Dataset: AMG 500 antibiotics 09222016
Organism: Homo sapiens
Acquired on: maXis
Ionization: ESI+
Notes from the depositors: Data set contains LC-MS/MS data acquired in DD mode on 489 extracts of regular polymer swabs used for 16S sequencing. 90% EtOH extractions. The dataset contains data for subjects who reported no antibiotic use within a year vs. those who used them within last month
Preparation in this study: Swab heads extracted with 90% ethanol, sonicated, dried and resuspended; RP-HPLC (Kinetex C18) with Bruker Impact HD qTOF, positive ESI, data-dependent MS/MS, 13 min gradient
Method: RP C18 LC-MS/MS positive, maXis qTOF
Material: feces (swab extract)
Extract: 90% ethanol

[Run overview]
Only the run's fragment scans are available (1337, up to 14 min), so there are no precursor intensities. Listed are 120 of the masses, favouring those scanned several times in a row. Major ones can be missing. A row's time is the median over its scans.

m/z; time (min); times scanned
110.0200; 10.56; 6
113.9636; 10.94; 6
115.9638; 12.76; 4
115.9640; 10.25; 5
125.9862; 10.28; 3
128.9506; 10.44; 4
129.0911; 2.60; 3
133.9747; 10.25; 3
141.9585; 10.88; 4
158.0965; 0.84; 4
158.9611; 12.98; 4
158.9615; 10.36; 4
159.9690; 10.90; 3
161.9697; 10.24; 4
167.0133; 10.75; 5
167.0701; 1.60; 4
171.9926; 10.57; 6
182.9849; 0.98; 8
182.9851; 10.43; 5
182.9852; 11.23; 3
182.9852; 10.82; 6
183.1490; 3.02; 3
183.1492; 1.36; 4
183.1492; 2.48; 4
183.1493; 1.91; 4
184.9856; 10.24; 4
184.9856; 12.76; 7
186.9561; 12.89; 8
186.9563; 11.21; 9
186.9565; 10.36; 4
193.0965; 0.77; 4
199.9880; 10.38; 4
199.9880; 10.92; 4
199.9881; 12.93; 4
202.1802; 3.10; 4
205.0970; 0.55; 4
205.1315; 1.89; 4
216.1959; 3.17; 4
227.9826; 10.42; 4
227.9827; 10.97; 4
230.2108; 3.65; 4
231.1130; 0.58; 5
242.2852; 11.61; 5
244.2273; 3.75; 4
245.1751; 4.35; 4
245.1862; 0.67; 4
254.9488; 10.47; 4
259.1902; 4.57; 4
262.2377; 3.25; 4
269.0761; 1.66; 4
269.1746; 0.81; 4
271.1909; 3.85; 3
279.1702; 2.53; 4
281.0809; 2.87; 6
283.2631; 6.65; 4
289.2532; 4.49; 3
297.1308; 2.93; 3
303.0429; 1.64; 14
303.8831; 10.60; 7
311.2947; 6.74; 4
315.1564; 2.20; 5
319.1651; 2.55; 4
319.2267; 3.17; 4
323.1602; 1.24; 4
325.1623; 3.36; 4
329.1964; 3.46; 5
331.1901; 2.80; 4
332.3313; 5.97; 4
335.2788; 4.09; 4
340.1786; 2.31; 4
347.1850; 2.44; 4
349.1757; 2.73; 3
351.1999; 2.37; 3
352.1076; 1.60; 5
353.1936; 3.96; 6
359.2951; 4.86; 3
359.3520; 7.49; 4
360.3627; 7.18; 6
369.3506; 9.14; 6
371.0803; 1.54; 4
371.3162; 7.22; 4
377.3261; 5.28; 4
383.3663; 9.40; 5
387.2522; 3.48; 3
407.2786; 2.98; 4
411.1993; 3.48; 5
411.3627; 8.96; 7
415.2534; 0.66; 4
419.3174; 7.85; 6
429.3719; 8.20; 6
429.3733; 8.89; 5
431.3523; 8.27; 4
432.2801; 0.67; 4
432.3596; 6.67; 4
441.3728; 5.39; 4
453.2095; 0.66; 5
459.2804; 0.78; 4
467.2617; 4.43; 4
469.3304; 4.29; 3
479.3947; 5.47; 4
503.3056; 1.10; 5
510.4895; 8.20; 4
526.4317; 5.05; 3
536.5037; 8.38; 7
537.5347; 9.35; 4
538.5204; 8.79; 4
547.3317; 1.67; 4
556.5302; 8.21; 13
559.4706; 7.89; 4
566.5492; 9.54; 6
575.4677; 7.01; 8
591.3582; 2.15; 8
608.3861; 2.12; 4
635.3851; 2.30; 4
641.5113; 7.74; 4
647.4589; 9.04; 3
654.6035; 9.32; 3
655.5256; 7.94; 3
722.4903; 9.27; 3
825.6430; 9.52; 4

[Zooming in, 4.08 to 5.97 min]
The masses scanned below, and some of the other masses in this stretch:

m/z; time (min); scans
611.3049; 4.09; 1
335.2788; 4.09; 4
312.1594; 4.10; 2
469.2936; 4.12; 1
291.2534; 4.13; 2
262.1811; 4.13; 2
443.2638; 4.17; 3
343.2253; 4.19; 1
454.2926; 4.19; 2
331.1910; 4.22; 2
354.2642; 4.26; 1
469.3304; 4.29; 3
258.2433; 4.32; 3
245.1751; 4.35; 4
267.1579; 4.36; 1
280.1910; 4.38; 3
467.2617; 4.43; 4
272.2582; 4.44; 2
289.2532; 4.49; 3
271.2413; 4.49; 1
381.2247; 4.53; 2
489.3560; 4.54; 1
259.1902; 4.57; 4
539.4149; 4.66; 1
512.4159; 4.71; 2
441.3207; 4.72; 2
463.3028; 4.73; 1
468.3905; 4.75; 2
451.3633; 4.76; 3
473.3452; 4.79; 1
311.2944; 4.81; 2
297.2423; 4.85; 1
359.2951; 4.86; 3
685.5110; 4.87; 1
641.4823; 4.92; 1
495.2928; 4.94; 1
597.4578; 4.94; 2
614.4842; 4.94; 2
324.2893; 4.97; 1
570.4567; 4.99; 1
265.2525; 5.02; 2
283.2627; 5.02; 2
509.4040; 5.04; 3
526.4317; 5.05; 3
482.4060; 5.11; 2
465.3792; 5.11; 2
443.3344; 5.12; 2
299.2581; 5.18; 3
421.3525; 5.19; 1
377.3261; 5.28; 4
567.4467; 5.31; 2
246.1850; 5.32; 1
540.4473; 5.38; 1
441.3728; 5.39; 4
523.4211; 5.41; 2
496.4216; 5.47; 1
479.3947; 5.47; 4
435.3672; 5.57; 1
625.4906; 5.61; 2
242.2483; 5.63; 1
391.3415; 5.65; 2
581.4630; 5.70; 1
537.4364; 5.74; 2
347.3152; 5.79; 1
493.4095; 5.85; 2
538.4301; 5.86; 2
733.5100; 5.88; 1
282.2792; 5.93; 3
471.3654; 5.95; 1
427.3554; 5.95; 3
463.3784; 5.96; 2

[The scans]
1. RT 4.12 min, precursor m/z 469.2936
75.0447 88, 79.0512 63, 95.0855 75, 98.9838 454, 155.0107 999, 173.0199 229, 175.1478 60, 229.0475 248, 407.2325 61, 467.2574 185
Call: Best ion formula, uncertain: C22H46O8P+. Estimated probability 0.57.

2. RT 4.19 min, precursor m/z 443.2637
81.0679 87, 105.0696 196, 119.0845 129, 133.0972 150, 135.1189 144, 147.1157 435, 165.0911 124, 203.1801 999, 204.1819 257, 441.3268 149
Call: Composition C23H39O8+; not identified further. Estimated probability 0.97.

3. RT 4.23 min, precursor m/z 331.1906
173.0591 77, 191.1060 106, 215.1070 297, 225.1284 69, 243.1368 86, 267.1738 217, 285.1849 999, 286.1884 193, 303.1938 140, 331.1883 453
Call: Neutral formula C20H26O4 ([M+H]+); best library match carnosol, SMILES CC(C)c1cc2c(c(O)c1O)C13CCCC(C)(C)C1CC2OC3=O. Regioisomers cannot be ruled out by MS2.

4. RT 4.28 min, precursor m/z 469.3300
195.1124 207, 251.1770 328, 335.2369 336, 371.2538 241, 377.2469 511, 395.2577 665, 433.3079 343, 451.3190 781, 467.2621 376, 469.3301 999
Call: Composition C30H45O4+; not identified further. Estimated probability 0.92.
Chance of each structure for C30H44O4 [M+H]+:
  ganoderic acid TR 1, CC(=CCCC(C)C1CC(O)C2(C)C3=CCC4C(C)(C)C(=O)CCC4(C)C3=CCC12C)C(=O)O (0.19)
  none of these (0.81)

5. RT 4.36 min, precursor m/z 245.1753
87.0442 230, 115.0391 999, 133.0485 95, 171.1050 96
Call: Ion C13H25O4+, likely [M+H]+ of C13H24O4; structure open. Estimated probability 0.99. Likely class: Fatty Acyls.
Chance of each structure for C13H24O4 [M+H]+:
  dibutyl pentanedioate, CCCCOC(=O)CCCC(=O)OCCCC (0.11)
  bis(2-methylpropyl) pentanedioate, CC(C)COC(=O)CCCC(=O)OCC(C)C (0.09)
  dibutyl 2-methylbutanedioate, CCCCOC(=O)CC(C)C(=O)OCCCC (0.06)
  none of these (0.74)

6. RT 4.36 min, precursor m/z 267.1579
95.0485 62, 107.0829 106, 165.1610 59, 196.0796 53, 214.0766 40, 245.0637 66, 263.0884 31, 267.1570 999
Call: Elutes with scan 5, and together they fit one molecule, C13H24O4, as [M+H]+ there and [M+Na]+ here. So this ion is probably C13H24NaO4+.

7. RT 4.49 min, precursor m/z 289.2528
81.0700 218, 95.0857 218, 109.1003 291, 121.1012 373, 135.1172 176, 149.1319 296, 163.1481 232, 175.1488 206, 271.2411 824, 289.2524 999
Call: Composition C20H33O+; not identified further. Estimated probability 1.00.

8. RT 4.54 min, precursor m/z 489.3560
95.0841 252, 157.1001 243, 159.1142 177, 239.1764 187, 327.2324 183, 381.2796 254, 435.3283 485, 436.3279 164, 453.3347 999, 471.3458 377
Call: Ion C30H49O5+, likely [M+H]+ of C30H48O5; structure open. Estimated probability 0.79.
Chance of each structure for C30H48O5 [M+H]+:
  CC1CC2OC3(OC2C(C)(C)O)C1C1(C)CCC24CC25CCC(O)C(C)(C)C5CCC4C1(C)C3O (0.32)
  CC1CC(C2OC2(C)C)OC2(O)C1C1(C)CCC34CC35CCC(O)C(C)(C)C5CCC4C1(C)C2O (0.05)
  none of these (0.63)

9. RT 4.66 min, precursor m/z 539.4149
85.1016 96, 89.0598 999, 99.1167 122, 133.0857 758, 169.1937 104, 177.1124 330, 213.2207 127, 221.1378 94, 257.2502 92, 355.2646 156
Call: Ion C28H59O9+, likely [M+H]+ of C28H58O9; structure open. Estimated probability 0.95.
Chance of each structure for C28H58O9 [M+H]+:
  Octaethylene glycol monododecyl ether, CCCCCCCCCCCCOCCOCCOCCOCCOCCOCCOCCOCCO (0.50)
  none of these (0.50)

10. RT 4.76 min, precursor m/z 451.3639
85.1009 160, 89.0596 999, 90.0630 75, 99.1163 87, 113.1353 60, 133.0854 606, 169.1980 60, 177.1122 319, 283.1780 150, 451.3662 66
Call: Tentatively Hexaethylene glycol monododecyl ether, CCCCCCCCCCCCOCCOCCOCCOCCOCCOCCO or a related isomer (C24H50O7, [M+H]+). Estimated probability 0.56.

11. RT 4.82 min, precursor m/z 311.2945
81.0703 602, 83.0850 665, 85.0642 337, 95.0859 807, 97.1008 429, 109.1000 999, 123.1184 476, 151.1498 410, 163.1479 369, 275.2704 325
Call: Composition C20H39O2+; not identified further. Estimated probability 1.00.

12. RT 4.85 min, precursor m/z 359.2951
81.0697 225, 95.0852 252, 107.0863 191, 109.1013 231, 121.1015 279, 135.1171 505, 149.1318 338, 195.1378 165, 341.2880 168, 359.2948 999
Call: [M+H-H2O]+ of C24H40O3; best candidate, uncertain: Lithocholic acid, CC(CCC(=O)O)C1CCC2C3CCC4CC(O)CCC4(C)C3CCC12C. Estimated probability 0.59.
Chance of each structure for C24H40O3 [M+H-H2O]+:
  Lithocholic acid, CC(CCC(=O)O)C1CCC2C3CCC4CC(O)CCC4(C)C3CCC12C (0.59)
  CC(CCC(=O)O)C1CCC2C3CCC4CCCC(O)C4(C)C3CCC12C (0.04)
  7alpha-Hydroxy-5beta-cholan-24-oic Acid, CC(CCC(=O)O)C1CCC2C3C(O)CC4CCCCC4(C)C3CCC12C (0.03)
  none of these (0.34)

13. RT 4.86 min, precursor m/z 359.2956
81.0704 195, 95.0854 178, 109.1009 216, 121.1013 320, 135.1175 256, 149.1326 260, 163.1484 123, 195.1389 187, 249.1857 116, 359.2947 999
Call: [M+H-H2O]+ of C24H40O3; best candidate, uncertain: Lithocholic acid, CC(CCC(=O)O)C1CCC2C3CCC4CC(O)CCC4(C)C3CCC12C. Estimated probability 0.58.
Chance of each structure for C24H40O3 [M+H-H2O]+:
  Lithocholic acid, CC(CCC(=O)O)C1CCC2C3CCC4CC(O)CCC4(C)C3CCC12C (0.58)
  CC(CCC(=O)O)C1CCC2C3CCC4CCCC(O)C4(C)C3CCC12C (0.04)
  7alpha-Hydroxy-5beta-cholan-24-oic Acid, CC(CCC(=O)O)C1CCC2C3C(O)CC4CCCCC4(C)C3CCC12C (0.03)
  none of these (0.35)

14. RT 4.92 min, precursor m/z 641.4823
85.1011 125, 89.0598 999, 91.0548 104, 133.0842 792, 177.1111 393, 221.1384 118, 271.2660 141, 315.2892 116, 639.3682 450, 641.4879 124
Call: Ion C33H69O11+, likely [M+H]+ of C33H68O11; structure open. Estimated probability 0.90.
Chance of each structure for C33H68O11 [M+H]+:
  C13-Alcohol-10-ethoxylate, CCCCCCCCCCCCCOCCOCCOCCOCCOCCOCCOCCOCCOCCOCCO (0.33)
  CC(C)CCCCCCCCCCOCCOCCOCCOCCOCCOCCOCCOCCOCCOCCO (0.03)
  none of these (0.64)

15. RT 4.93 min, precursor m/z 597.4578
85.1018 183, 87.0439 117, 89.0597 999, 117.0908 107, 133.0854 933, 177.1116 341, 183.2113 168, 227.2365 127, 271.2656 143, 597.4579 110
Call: Ion C31H65O10+, likely [M+H]+ of C31H64O10; structure open. Estimated probability 0.81. Likely class: Organooxygen compounds.
Chance of each structure for C31H64O10 [M+H]+:
  CCCCCCCCCCCCCOCCOCCOCCOCCOCCOCCOCCOCCOCCO (0.35)
  CCCCCCCCCCC(C)COCCOCCOCCOCCOCCOCCOCCOCCOCCO (0.04)
  CC(C)CCCCCCCCCCOCCOCCOCCOCCOCCOCCOCCOCCOCCO (0.04)
  CCCCCCCC(CCCCC)OCCOCCOCCOCCOCCOCCOCCOCCOCCO (0.03)
  none of these (0.54)

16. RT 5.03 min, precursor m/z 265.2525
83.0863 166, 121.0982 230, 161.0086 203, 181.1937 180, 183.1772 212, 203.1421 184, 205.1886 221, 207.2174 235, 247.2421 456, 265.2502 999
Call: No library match. Formula: undetermined. Mass differences fit H2O to 247.2421.

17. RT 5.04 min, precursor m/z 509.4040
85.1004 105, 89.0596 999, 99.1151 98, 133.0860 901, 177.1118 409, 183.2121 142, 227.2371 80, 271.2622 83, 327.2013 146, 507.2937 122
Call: Ion C27H57O8+, likely [M+H]+ of C27H56O8; structure open. Estimated probability 0.87.
Chance of each structure for C27H56O8 [M+H]+:
  CCCCCCCCCCCCCOCCOCCOCCOCCOCCOCCOCCO (0.27)
  CC(C)CCCCCCCCCCOCCOCCOCCOCCOCCOCCOCCO (0.11)
  none of these (0.62)

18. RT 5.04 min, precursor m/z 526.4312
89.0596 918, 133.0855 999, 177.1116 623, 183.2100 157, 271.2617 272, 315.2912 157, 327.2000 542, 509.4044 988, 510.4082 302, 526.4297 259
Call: Elutes with scan 17, and together they fit one molecule, C27H56O8, as [M+H]+ there and [M+NH4]+ here. The ion is then C27H60NO8+.
Chance of each structure for C27H56O8 [M+NH4]+:
  CCCCCCCCCCCCCOCCOCCOCCOCCOCCOCCOCCO (0.23)
  CC(C)CCCCCCCCCCOCCOCCOCCOCCOCCOCCOCCO (0.16)
  none of these (0.61)

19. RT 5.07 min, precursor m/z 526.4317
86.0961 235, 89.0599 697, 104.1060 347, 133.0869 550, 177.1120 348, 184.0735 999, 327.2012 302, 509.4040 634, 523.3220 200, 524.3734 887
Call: Appears at about the same time as scan 17, and the two masses fit one molecule, C27H56O8, as [M+H]+ there and [M+NH4]+ here. Without that clue: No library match. Formula: undetermined. Mass differences fit NH3 to 509.4040. Small ions: 89.0599 C4H9O2+, 86.0961 C5H12N+.

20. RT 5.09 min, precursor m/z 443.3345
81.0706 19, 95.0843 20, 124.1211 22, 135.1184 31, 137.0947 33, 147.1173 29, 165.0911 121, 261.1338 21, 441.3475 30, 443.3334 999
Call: Best ion formula, uncertain: C23H48NaO6+. Another ion of the same compound would help confirm this.

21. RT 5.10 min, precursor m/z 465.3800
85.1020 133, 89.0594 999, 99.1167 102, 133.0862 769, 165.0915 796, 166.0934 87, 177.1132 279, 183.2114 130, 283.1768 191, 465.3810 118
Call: Tentatively CCCCCCCCCCCCCOCCOCCOCCOCCOCCOCCO or a related isomer (C25H52O7, [M+H]+). Estimated probability 0.51.
Chance of each structure for C25H52O7 [M+H]+:
  CCCCCCCCCCCCCOCCOCCOCCOCCOCCOCCO (0.38)
  CC(C)CCCCCCCCCCOCCOCCOCCOCCOCCOCCO (0.06)
  none of these (0.56)

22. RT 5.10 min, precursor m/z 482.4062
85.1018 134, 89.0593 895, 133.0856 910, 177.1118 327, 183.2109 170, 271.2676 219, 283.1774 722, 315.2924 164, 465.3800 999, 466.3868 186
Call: Appears at about the same time as scan 21, and the two masses fit one molecule, C25H52O7, as [M+H]+ there and [M+NH4]+ here. The ion is then C25H56NO7+.
Chance of each structure for C25H52O7 [M+NH4]+:
  CCCCCCCCCCCCCOCCOCCOCCOCCOCCOCCO (0.33)
  CC(C)CCCCCCCCCCOCCOCCOCCOCCOCCOCCO (0.15)
  none of these (0.52)

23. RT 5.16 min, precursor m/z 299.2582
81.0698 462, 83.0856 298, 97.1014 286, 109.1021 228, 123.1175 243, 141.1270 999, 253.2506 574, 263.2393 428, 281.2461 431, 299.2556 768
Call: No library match. Formula: undetermined. Mass differences fit H2O to 281.2461. Small ions: 97.1014 C7H13+, 83.0856 C6H11+, 81.0698 C6H9+.

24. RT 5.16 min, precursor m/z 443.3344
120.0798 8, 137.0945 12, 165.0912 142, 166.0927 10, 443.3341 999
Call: Ion C23H48NaO6+, likely [M+Na]+ of C23H48O6; structure open. Another ion of the same compound would help confirm this. Estimated probability 0.91.

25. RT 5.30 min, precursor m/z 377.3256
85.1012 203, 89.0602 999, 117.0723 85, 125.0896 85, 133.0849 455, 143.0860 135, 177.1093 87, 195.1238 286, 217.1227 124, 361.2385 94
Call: Tentatively 2-[2-[2-(2-tridecoxyethoxy)ethoxy]ethoxy]ethanol, CCCCCCCCCCCCCOCCOCCOCCOCCO or a related isomer (C21H44O5, [M+H]+). A better scan would help confirm this. Estimated probability 0.53.

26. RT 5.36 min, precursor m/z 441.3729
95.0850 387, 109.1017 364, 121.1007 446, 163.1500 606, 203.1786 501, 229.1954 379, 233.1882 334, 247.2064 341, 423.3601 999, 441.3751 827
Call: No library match. Formula: undetermined. Small ions: 121.1007 C9H13+, 109.1017 C8H13+, 95.0850 C7H11+.

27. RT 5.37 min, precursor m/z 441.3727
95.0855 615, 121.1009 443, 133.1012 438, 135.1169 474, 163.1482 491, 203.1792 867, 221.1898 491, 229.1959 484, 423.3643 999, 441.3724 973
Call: Composition C30H49O2+; not identified further. Estimated probability 1.00.

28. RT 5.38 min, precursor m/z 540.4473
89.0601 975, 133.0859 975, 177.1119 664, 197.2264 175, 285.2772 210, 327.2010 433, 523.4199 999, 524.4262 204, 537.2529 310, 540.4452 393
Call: Ion C28H62NO8+, likely [M+NH4]+ of C28H58O8; structure open. Estimated probability 0.95.
Chance of each structure for C28H58O8 [M+NH4]+:
  CCCCCCCCCCCCCCOCCOCCOCCOCCOCCOCCOCCO (0.52)
  none of these (0.48)

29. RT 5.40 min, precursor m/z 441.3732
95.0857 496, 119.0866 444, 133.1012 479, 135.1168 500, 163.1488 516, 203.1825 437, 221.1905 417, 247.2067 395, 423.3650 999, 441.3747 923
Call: Composition C30H49O2+; not identified further. Estimated probability 1.00.

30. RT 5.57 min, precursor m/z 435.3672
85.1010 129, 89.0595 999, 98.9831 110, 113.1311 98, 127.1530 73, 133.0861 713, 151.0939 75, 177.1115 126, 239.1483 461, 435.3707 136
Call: Ion C24H51O6+, likely [M+H]+ of C24H50O6; structure open. Estimated probability 0.94.
Chance of each structure for C24H50O6 [M+H]+:
  CCCCCCCCCCCCCCOCCOCCOCCOCCOCCO (0.47)
  none of these (0.53)

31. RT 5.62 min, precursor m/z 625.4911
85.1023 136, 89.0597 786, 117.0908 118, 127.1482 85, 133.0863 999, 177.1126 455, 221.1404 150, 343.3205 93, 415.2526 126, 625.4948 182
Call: Tentatively CCCCCCCCCCCCCCCOCCOCCOCCOCCOCCOCCOCCOCCOCCO or a related isomer (C33H68O10, [M+H]+). Estimated probability 0.51.
Chance of each structure for C33H68O10 [M+H]+:
  CCCCCCCCCCCCCCCOCCOCCOCCOCCOCCOCCOCCOCCOCCO (0.37)
  none of these (0.63)

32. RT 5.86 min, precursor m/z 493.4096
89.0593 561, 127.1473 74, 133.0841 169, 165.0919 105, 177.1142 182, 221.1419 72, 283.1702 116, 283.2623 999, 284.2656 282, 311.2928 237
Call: Composition C27H57O7+; not identified further. A better scan would help confirm this. Much of the strong signal is not assigned to this ion.

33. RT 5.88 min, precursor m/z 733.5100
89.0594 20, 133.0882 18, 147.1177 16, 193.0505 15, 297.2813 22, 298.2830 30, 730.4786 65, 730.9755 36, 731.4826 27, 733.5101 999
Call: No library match. Formula: undetermined. Small ions: 89.0594 C4H9O2+.

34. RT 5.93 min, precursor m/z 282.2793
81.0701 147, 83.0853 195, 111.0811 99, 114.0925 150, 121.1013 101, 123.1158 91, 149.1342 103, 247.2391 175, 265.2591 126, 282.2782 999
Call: Ion C18H36NO+, likely [M+H]+ of C18H35NO; structure open.

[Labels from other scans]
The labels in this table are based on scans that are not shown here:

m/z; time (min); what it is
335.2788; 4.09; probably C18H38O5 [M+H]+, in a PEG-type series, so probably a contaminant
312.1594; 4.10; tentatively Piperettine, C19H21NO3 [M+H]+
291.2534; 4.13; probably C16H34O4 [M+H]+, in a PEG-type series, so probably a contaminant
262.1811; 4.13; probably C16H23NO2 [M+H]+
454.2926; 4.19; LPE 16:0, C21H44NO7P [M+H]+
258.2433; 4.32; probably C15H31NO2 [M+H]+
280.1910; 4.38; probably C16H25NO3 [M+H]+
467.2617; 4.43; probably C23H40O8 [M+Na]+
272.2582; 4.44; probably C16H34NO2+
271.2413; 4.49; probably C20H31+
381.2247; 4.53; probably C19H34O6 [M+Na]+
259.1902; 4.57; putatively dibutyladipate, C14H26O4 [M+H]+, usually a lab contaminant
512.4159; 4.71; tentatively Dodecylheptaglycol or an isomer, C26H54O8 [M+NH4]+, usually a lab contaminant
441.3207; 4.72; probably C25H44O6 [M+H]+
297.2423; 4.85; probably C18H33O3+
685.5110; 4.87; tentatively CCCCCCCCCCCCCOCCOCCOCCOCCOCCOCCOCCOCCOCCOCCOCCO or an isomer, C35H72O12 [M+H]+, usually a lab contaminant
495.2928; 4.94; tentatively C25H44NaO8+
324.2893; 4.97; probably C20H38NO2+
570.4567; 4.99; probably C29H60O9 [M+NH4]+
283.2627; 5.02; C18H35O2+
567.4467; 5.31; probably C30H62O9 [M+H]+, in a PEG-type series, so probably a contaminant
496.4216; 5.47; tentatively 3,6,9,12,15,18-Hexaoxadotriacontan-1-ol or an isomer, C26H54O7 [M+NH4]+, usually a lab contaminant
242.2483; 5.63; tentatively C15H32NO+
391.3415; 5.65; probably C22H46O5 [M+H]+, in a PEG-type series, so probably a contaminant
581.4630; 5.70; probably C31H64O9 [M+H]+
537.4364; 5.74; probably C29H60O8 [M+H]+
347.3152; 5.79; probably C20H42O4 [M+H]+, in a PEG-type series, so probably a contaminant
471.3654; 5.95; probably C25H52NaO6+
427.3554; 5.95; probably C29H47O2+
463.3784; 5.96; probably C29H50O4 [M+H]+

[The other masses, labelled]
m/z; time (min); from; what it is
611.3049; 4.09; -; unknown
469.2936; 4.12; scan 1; tentatively C22H46O8P+
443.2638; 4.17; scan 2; C23H39O8+
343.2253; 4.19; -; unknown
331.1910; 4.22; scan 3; putatively carnosol, C20H26O4 [M+H]+
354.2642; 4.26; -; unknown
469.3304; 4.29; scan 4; C30H45O4+
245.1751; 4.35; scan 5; probably C13H24O4 [M+H]+
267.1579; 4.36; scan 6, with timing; probably [M+Na]+ of the molecule that gives 245.1751 (C13H24O4)
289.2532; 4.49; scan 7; C20H33O+
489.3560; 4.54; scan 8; probably C30H48O5 [M+H]+
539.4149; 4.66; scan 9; probably C28H58O9 [M+H]+
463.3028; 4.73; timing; probably [M+Na]+ of the molecule that gives 441.3207 (C25H44O6)
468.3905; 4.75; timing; probably [M+NH4]+ of the molecule that gives 451.3633 (tentatively Hexaethylene glycol monododecyl ether or an isomer), usually a lab contaminant
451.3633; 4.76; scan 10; tentatively Hexaethylene glycol monododecyl ether or an isomer, C24H50O7 [M+H]+, usually a lab contaminant
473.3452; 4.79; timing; probably [M+Na]+ of the molecule that gives 451.3633 (tentatively Hexaethylene glycol monododecyl ether or an isomer), usually a lab contaminant
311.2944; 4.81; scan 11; C20H39O2+
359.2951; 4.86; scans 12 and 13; tentatively Lithocholic acid, C24H40O3 [M+H-H2O]+
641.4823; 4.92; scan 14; probably C33H68O11 [M+H]+, in a PEG-type series, so probably a contaminant
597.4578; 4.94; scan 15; probably C31H64O10 [M+H]+, in a PEG-type series, so probably a contaminant
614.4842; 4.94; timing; probably [M+NH4]+ of the molecule that gives 597.4578 (C31H64O10), in a PEG-type series, so probably a contaminant
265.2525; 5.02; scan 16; unknown
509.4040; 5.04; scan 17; probably C27H56O8 [M+H]+, in a PEG-type series, so probably a contaminant
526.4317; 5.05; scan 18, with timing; probably [M+NH4]+ of the molecule that gives 509.4040 (C27H56O8), in a PEG-type series, so probably a contaminant
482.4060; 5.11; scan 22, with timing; probably [M+NH4]+ of the molecule that gives 465.3792 (tentatively CCCCCCCCCCCCCOCCOCCOCCOCCOCCOCCO or an isomer), usually a lab contaminant
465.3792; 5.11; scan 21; tentatively CCCCCCCCCCCCCOCCOCCOCCOCCOCCOCCO or an isomer, C25H52O7 [M+H]+, usually a lab contaminant
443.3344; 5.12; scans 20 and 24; probably C23H48O6 [M+Na]+
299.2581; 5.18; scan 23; unknown
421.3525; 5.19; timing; probably [M+H]+ of the molecule that gives 443.3344 (C23H48O6)
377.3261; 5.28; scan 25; tentatively 2-[2-[2-(2-tridecoxyethoxy)ethoxy]ethoxy]ethanol or an isomer, C21H44O5 [M+H]+, usually a lab contaminant
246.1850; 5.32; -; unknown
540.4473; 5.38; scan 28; probably C28H58O8 [M+NH4]+
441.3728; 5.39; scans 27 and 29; C30H49O2+
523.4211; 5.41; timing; probably [M+H]+ of the molecule that gives 540.4473 (C28H58O8)
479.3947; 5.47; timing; probably [M+H]+ of the molecule that gives 496.4216 (tentatively 3,6,9,12,15,18-Hexaoxadotriacontan-1-ol or an isomer), usually a lab contaminant
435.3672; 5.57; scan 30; probably C24H50O6 [M+H]+, in a PEG-type series, so probably a contaminant
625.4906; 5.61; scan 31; tentatively CCCCCCCCCCCCCCCOCCOCCOCCOCCOCCOCCOCCOCCOCCO or an isomer, C33H68O10 [M+H]+, usually a lab contaminant
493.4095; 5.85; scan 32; probably C27H57O7+ (the spectrum may be mixed)
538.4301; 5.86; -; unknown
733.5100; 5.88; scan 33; unknown
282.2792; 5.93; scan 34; probably C18H35NO [M+H]+

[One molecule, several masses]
- At 4.35 min, 2 masses probably come from one molecule, C13H24O4: 245.1751 [M+H]+ and 267.1579 [M+Na]+.
- At 4.72 min, 2 masses probably come from one molecule, C25H44O6: 441.3207 [M+H]+ and 463.3028 [M+Na]+.
- At 4.76 min, 3 masses probably come from one molecule, tentatively Hexaethylene glycol monododecyl ether or an isomer (C24H50O7), usually a lab contaminant: 451.3633 [M+H]+, 473.3452 [M+Na]+ and 468.3905 [M+NH4]+.
- At 4.94 min, 2 masses probably come from one molecule, C31H64O10, in a PEG-type series, so probably a contaminant: 597.4578 [M+H]+ and 614.4842 [M+NH4]+.
- At 5.04 min, 2 masses probably come from one molecule, C27H56O8, in a PEG-type series, so probably a contaminant: 509.4040 [M+H]+ and 526.4317 [M+NH4]+.
- At 5.11 min, 2 masses probably come from one molecule, tentatively CCCCCCCCCCCCCOCCOCCOCCOCCOCCOCCO or an isomer (C25H52O7), usually a lab contaminant: 465.3792 [M+H]+ and 482.4060 [M+NH4]+.
- At 5.12 min, 2 masses probably come from one molecule, C23H48O6: 443.3344 [M+Na]+ and 421.3525 [M+H]+.
- At 5.38 min, 2 masses probably come from one molecule, C28H58O8: 540.4473 [M+NH4]+ and 523.4211 [M+H]+.
- At 5.47 min, 2 masses probably come from one molecule, tentatively 3,6,9,12,15,18-Hexaoxadotriacontan-1-ol or an isomer (C26H54O7), usually a lab contaminant: 496.4216 [M+NH4]+ and 479.3947 [M+H]+.